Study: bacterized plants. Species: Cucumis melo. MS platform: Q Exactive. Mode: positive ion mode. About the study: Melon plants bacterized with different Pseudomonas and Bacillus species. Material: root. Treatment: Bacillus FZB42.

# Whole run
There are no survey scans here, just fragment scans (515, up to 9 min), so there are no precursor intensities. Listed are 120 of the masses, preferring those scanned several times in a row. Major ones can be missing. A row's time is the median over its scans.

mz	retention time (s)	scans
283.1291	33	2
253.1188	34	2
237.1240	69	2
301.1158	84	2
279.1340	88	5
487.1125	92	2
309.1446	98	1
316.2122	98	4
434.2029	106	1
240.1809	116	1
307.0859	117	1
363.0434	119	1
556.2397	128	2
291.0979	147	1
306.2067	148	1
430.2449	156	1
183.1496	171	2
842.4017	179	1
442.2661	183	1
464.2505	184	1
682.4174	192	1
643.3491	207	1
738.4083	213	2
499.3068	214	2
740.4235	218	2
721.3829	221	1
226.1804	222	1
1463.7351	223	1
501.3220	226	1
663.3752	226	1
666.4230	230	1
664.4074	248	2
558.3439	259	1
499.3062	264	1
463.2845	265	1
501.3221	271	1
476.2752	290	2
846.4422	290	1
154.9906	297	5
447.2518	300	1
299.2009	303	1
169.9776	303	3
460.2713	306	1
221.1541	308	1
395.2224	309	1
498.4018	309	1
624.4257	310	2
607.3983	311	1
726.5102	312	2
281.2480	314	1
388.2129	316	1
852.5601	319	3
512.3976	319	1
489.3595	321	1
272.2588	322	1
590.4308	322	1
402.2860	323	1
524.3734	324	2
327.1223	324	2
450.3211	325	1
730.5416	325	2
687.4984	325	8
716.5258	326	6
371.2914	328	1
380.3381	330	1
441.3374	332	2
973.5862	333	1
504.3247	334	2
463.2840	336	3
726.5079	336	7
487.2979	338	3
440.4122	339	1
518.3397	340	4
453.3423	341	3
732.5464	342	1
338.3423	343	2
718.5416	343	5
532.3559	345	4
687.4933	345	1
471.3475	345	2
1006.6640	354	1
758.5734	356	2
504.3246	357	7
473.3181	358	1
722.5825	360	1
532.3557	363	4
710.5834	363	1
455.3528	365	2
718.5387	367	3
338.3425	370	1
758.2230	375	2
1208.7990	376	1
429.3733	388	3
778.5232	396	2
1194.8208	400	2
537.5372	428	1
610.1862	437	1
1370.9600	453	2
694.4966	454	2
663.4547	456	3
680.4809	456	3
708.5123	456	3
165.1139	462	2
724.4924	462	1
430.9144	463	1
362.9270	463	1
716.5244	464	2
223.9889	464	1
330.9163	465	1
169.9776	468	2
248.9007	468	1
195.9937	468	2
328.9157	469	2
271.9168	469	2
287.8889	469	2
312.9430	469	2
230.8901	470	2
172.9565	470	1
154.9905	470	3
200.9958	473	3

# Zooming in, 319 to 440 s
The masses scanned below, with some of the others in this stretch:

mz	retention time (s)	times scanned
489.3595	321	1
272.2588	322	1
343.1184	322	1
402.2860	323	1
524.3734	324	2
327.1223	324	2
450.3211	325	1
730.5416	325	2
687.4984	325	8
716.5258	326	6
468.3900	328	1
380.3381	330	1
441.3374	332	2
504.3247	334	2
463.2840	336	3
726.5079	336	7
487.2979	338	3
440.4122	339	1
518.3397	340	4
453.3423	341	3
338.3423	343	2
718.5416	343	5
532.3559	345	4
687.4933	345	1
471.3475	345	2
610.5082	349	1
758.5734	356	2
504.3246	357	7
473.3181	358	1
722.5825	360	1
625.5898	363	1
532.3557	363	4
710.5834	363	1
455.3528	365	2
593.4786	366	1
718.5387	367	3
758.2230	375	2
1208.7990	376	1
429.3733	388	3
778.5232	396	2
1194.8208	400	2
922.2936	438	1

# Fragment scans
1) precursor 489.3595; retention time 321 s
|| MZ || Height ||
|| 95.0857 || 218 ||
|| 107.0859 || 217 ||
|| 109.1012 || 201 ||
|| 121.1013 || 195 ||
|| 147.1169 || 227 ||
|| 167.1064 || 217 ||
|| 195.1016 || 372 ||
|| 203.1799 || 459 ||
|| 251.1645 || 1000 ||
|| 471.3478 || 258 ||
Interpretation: Ion formula C30H49O5+; adduct and structure open. (p = 1.00).
Annotated peaks: 471.3478 C30H47O4+ loss of H2O; 251.1645 C15H23O3+; 203.1799 C15H23+; 195.1016 C11H15O3+; 167.1064 C10H15O2+; 147.1169 C11H15+; 121.1013 C9H13+; 109.1012 C8H13+; 107.0859 C8H11+; 95.0857 C7H11+

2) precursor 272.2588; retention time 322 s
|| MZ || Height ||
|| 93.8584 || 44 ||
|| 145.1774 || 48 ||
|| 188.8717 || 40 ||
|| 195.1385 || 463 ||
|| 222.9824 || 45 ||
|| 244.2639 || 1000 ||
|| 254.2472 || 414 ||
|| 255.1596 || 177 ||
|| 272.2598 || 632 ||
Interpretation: Ion formula C16H34NO2+; adduct and structure open. (p = 0.96).
Annotated peaks: 272.2598 C16H34NO2+ (precursor); 254.2472 C16H32NO+ loss of H2O; 244.2639 C15H34NO+ loss of CO

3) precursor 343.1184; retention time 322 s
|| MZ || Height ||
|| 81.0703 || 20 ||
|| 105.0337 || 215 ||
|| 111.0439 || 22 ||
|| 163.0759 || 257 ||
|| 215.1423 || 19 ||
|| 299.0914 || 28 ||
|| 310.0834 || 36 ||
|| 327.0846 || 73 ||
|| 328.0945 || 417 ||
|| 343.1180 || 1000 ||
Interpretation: Ion C19H19O6+, likely [M+H]+ of C19H18O6; structure open. (p = 0.99).
Annotated peaks: 343.1180 C19H19O6+ (precursor); 328.0945 C18H16O6+•; 299.0914 C17H15O5+ loss of C2H4O; 163.0759 C10H11O2+; 111.0439 C6H7O2+; 105.0337 C7H5O+; 81.0703 C6H9+

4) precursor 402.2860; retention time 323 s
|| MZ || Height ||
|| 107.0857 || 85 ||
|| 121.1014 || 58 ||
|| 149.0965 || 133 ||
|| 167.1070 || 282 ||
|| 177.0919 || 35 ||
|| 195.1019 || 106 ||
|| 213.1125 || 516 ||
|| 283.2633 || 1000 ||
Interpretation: Tentative composition C21H40NO6+. (p = 0.66).
Annotated peaks: 283.2633 C18H35O2+; 213.1125 C11H17O4+; 195.1019 C11H15O3+; 167.1070 C10H15O2+; 149.0965 C10H13O+; 121.1014 C9H13+; 107.0857 C8H11+

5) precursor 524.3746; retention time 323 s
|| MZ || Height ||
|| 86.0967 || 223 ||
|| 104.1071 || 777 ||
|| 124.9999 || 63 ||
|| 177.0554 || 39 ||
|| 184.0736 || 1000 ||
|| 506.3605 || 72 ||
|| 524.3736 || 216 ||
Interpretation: Lipid: LPC 18:0 (C26H54NO7P, [M+H]+). The spectrum gives chain length, not branching or attachment site.
Annotated peaks: 524.3736 C26H55NO7P+ (precursor); 506.3605 C26H53NO6P+ loss of H2O; 184.0736 C5H15NO4P+; 124.9999 C2H6O4P+; 104.1071 C5H14NO+; 86.0967 C5H12N+

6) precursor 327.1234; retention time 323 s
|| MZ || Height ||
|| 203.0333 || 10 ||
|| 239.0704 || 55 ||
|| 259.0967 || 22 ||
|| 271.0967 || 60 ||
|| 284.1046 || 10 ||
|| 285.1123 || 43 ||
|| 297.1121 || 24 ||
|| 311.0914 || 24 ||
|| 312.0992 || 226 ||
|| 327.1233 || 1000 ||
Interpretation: Ion formula C19H19O5+; adduct and structure open. (p = 0.99).
Annotated peaks: 327.1233 C19H19O5+ (precursor); 312.0992 C18H16O5+•; 311.0914 C18H15O5+ loss of CH4; 297.1121 C18H17O4+ loss of CH2O; 285.1123 C17H17O4+ loss of C2H2O; 271.0967 C16H15O4+ loss of C3H4O; 259.0967 C15H15O4+ loss of C4H4O; 239.0704 C15H11O3+ loss of C4H8O2; 203.0333 C11H7O4+

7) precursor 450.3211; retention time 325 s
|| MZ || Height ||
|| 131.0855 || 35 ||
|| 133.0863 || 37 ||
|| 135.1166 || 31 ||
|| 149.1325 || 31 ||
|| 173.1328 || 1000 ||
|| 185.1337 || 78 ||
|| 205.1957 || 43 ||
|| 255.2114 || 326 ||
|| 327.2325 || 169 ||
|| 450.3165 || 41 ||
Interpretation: Likely CC(C)c1ccc2c(c1)CCC1C(C)(C(=O)OCCOCCOCCO)CCCC21C (C26H40O5, [M+NH4]+). (p = 0.74).
Structure candidates for C26H40O5 [M+NH4]+, most likely first: 0.74 CC(C)c1ccc2c(c1)CCC1C(C)(C(=O)OCCOCCOCCO)CCCC21C; 0.26 something else
Annotated peaks: 255.2114 C19H27+; 205.1957 C15H25+; 185.1337 C14H17+; 173.1328 C13H17+

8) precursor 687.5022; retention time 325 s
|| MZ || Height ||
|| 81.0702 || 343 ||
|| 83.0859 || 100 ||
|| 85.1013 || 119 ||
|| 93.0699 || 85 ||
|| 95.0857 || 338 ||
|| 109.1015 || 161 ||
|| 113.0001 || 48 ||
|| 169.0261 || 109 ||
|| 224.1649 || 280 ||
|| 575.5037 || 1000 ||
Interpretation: Ion C38H72O8P+, likely [M+H]+ of C38H71O8P; structure open. (p = 0.98). Likely class: Glycerophospholipids.
Annotated peaks: 575.5037 C37H67O4+; 169.0261 C4H10O5P+; 113.0001 CH6O4P+; 109.1015 C8H13+; 95.0857 C7H11+; 93.0699 C7H9+; 85.1013 C6H13+; 83.0859 C6H11+; 81.0702 C6H9+

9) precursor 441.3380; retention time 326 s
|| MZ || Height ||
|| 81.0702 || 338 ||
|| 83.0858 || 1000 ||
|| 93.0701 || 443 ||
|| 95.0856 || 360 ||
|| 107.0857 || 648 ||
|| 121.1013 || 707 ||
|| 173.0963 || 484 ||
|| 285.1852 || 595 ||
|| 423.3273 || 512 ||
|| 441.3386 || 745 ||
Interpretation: Ion formula C29H45O3+; adduct and structure open. (p = 1.00).
Annotated peaks: 441.3386 C29H45O3+ (precursor); 423.3273 C29H43O2+ loss of H2O; 285.1852 C19H25O2+; 173.0963 C12H13O+; 121.1013 C9H13+; 107.0857 C8H11+; 95.0856 C7H11+; 93.0701 C7H9+; 83.0858 C6H11+; 81.0702 C6H9+

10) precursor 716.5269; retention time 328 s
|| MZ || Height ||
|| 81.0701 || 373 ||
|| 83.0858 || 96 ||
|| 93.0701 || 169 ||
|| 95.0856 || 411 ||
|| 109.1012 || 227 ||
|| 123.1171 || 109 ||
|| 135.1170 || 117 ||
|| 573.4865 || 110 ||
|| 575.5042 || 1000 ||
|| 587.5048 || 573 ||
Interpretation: [M+H]+ of PE 34:2, C39H74NO8P (rule-based lipid annotation).
Annotated peaks: 587.5048 C38H67O4+; 575.5042 C37H67O4+; 573.4865 C37H65O4+; 135.1170 C10H15+; 123.1171 C9H15+; 109.1012 C8H13+; 95.0856 C7H11+; 93.0701 C7H9+; 83.0858 C6H11+; 81.0701 C6H9+

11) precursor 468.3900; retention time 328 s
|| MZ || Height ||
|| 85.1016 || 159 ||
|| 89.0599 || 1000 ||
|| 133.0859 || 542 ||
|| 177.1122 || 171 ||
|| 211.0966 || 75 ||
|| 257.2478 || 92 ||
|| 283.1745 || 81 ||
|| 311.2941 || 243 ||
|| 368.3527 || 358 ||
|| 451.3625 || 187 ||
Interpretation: Ion formula C24H54NO7+; adduct and structure open. (p = 0.98). Likely class: Organooxygen compounds.
Annotated peaks: 451.3625 C24H51O7+ loss of NH3; 368.3527 C23H46NO2+; 283.1745 C12H27O7+; 257.2478 C16H33O2+; 85.1016 C6H13+

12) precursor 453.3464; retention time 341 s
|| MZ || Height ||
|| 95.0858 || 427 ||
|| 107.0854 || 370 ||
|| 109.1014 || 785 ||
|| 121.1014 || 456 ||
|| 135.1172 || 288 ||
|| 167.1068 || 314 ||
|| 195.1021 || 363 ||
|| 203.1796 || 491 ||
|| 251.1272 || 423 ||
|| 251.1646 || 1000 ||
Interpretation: Low-mass fragments fit 135.1172 C10H15+, 121.1014 C9H13+, 109.1014 C8H13+, 107.0854 C8H11+, 95.0858 C7H11+. No formula scored well. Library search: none.

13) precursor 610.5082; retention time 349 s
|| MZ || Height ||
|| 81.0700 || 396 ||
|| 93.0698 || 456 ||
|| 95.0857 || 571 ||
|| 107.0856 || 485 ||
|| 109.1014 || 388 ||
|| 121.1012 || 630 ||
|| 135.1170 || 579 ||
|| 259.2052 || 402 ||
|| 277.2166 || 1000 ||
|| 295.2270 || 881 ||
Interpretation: Ion C36H68NO6+, likely [M+NH4]+ of C36H64O6; structure open. (p = 0.72).
Annotated peaks: 295.2270 C18H31O3+; 277.2166 C18H29O2+; 259.2052 C18H27O+; 135.1170 C10H15+; 121.1012 C9H13+; 109.1014 C8H13+; 107.0856 C8H11+; 95.0857 C7H11+; 93.0698 C7H9+; 81.0700 C6H9+

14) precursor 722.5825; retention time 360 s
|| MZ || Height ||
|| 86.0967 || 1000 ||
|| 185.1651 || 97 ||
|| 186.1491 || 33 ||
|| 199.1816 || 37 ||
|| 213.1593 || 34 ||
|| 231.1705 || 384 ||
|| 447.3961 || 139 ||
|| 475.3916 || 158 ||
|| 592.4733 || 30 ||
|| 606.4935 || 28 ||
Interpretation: Tentative composition C40H76N5O6+. This scan alone may not settle the call. (p = 0.72).
Annotated peaks: 475.3916 C29H51N2O3+; 447.3961 C28H51N2O2+; 231.1705 C11H23N2O3+; 185.1651 C10H21N2O+; 86.0967 C5H12N+

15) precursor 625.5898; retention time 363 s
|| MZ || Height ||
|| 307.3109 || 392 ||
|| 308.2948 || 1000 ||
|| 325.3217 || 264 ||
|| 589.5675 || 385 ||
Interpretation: Tentatively CCCCCCC(O)CCCCCCCCCCC(=O)NCCNC(=O)CCCCCCCCCCC(O)CCCCCC or a related isomer (C38H76N2O4, [M+H]+). (p = 0.55). Likely class: Fatty Acyls.
Annotated peaks: 589.5675 C38H73N2O2+ loss of 2 H2O; 325.3217 C20H41N2O+; 308.2948 C20H38NO+; 307.3109 C20H39N2+

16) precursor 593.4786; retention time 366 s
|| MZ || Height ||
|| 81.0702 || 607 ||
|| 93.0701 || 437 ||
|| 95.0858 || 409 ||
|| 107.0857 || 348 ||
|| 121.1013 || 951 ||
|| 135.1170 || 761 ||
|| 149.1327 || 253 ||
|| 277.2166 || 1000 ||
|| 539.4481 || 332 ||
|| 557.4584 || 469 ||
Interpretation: Tentative composition C36H65O6+. The call may need more than this one scan. (p = 0.56).
Annotated peaks: 557.4584 C36H61O4+ loss of 2 H2O; 539.4481 C36H59O3+ loss of 3 H2O; 277.2166 C18H29O2+; 149.1327 C11H17+; 135.1170 C10H15+; 121.1013 C9H13+; 107.0857 C8H11+; 95.0858 C7H11+; 93.0701 C7H9+; 81.0702 C6H9+

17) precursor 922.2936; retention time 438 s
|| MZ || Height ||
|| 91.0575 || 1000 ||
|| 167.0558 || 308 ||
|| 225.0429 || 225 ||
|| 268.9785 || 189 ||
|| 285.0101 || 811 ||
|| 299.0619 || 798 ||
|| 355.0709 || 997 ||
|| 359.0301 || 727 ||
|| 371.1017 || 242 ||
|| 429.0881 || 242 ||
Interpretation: Reads as siloxane background ion. (p = 0.95)

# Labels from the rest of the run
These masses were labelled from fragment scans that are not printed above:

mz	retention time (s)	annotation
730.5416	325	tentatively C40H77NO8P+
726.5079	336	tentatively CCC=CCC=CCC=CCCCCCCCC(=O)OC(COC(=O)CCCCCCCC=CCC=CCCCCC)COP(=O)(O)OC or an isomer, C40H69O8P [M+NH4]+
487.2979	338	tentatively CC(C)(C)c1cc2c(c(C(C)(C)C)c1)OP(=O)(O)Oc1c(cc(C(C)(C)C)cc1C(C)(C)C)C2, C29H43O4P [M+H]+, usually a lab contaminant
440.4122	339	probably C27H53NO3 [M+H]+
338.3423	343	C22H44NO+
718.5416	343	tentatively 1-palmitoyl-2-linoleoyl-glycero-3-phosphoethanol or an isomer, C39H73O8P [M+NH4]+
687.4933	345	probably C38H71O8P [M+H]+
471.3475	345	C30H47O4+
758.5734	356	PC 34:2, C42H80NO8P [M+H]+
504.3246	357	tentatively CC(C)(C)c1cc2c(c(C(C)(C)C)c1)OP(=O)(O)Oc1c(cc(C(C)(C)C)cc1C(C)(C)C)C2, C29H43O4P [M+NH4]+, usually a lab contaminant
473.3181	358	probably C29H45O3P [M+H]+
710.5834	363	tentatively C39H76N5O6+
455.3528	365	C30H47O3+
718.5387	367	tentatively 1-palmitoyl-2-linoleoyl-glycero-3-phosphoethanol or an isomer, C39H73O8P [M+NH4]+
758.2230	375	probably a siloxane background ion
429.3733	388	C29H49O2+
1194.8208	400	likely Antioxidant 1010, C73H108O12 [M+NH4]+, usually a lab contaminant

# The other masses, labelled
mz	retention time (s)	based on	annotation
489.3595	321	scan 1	C30H49O5+
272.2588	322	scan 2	C16H34NO2+
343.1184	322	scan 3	probably C19H18O6 [M+H]+
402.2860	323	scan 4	tentatively C21H40NO6+
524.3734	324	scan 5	LPC 18:0, C26H54NO7P [M+H]+
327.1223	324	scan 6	C19H19O5+
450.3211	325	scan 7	likely CC(C)c1ccc2c(c1)CCC1C(C)(C(=O)OCCOCCOCCO)CCCC21C, C26H40O5 [M+NH4]+, usually a lab contaminant
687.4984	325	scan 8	probably C38H71O8P [M+H]+
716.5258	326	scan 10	PE 34:2, C39H74NO8P [M+H]+
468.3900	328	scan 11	C24H54NO7+
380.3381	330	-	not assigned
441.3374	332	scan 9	C29H45O3+
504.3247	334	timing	probably [M+NH4]+ of the molecule that gives 487.2979 (C29H43O4P), usually a lab contaminant
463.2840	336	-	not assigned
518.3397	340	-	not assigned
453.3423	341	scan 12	not assigned
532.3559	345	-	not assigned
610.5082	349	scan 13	probably C36H64O6 [M+NH4]+
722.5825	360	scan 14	tentatively C40H76N5O6+
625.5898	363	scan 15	tentatively CCCCCCC(O)CCCCCCCCCCC(=O)NCCNC(=O)CCCCCCCCCCC(O)CCCCCC or an isomer, C38H76N2O4 [M+H]+, usually a lab contaminant
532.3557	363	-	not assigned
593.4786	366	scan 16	tentatively C36H65O6+
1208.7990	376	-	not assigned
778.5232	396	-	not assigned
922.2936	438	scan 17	probably a siloxane background ion

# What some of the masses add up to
- At 338 s, 2 masses probably come from one molecule, tentatively CC(C)(C)c1cc2c(c(C(C)(C)C)c1)OP(=O)(O)Oc1c(cc(C(C)(C)C)cc1C(C)(C)C)C2 (C29H43O4P), usually a lab contaminant: 487.2979 [M+H]+ and 504.3247 [M+NH4]+.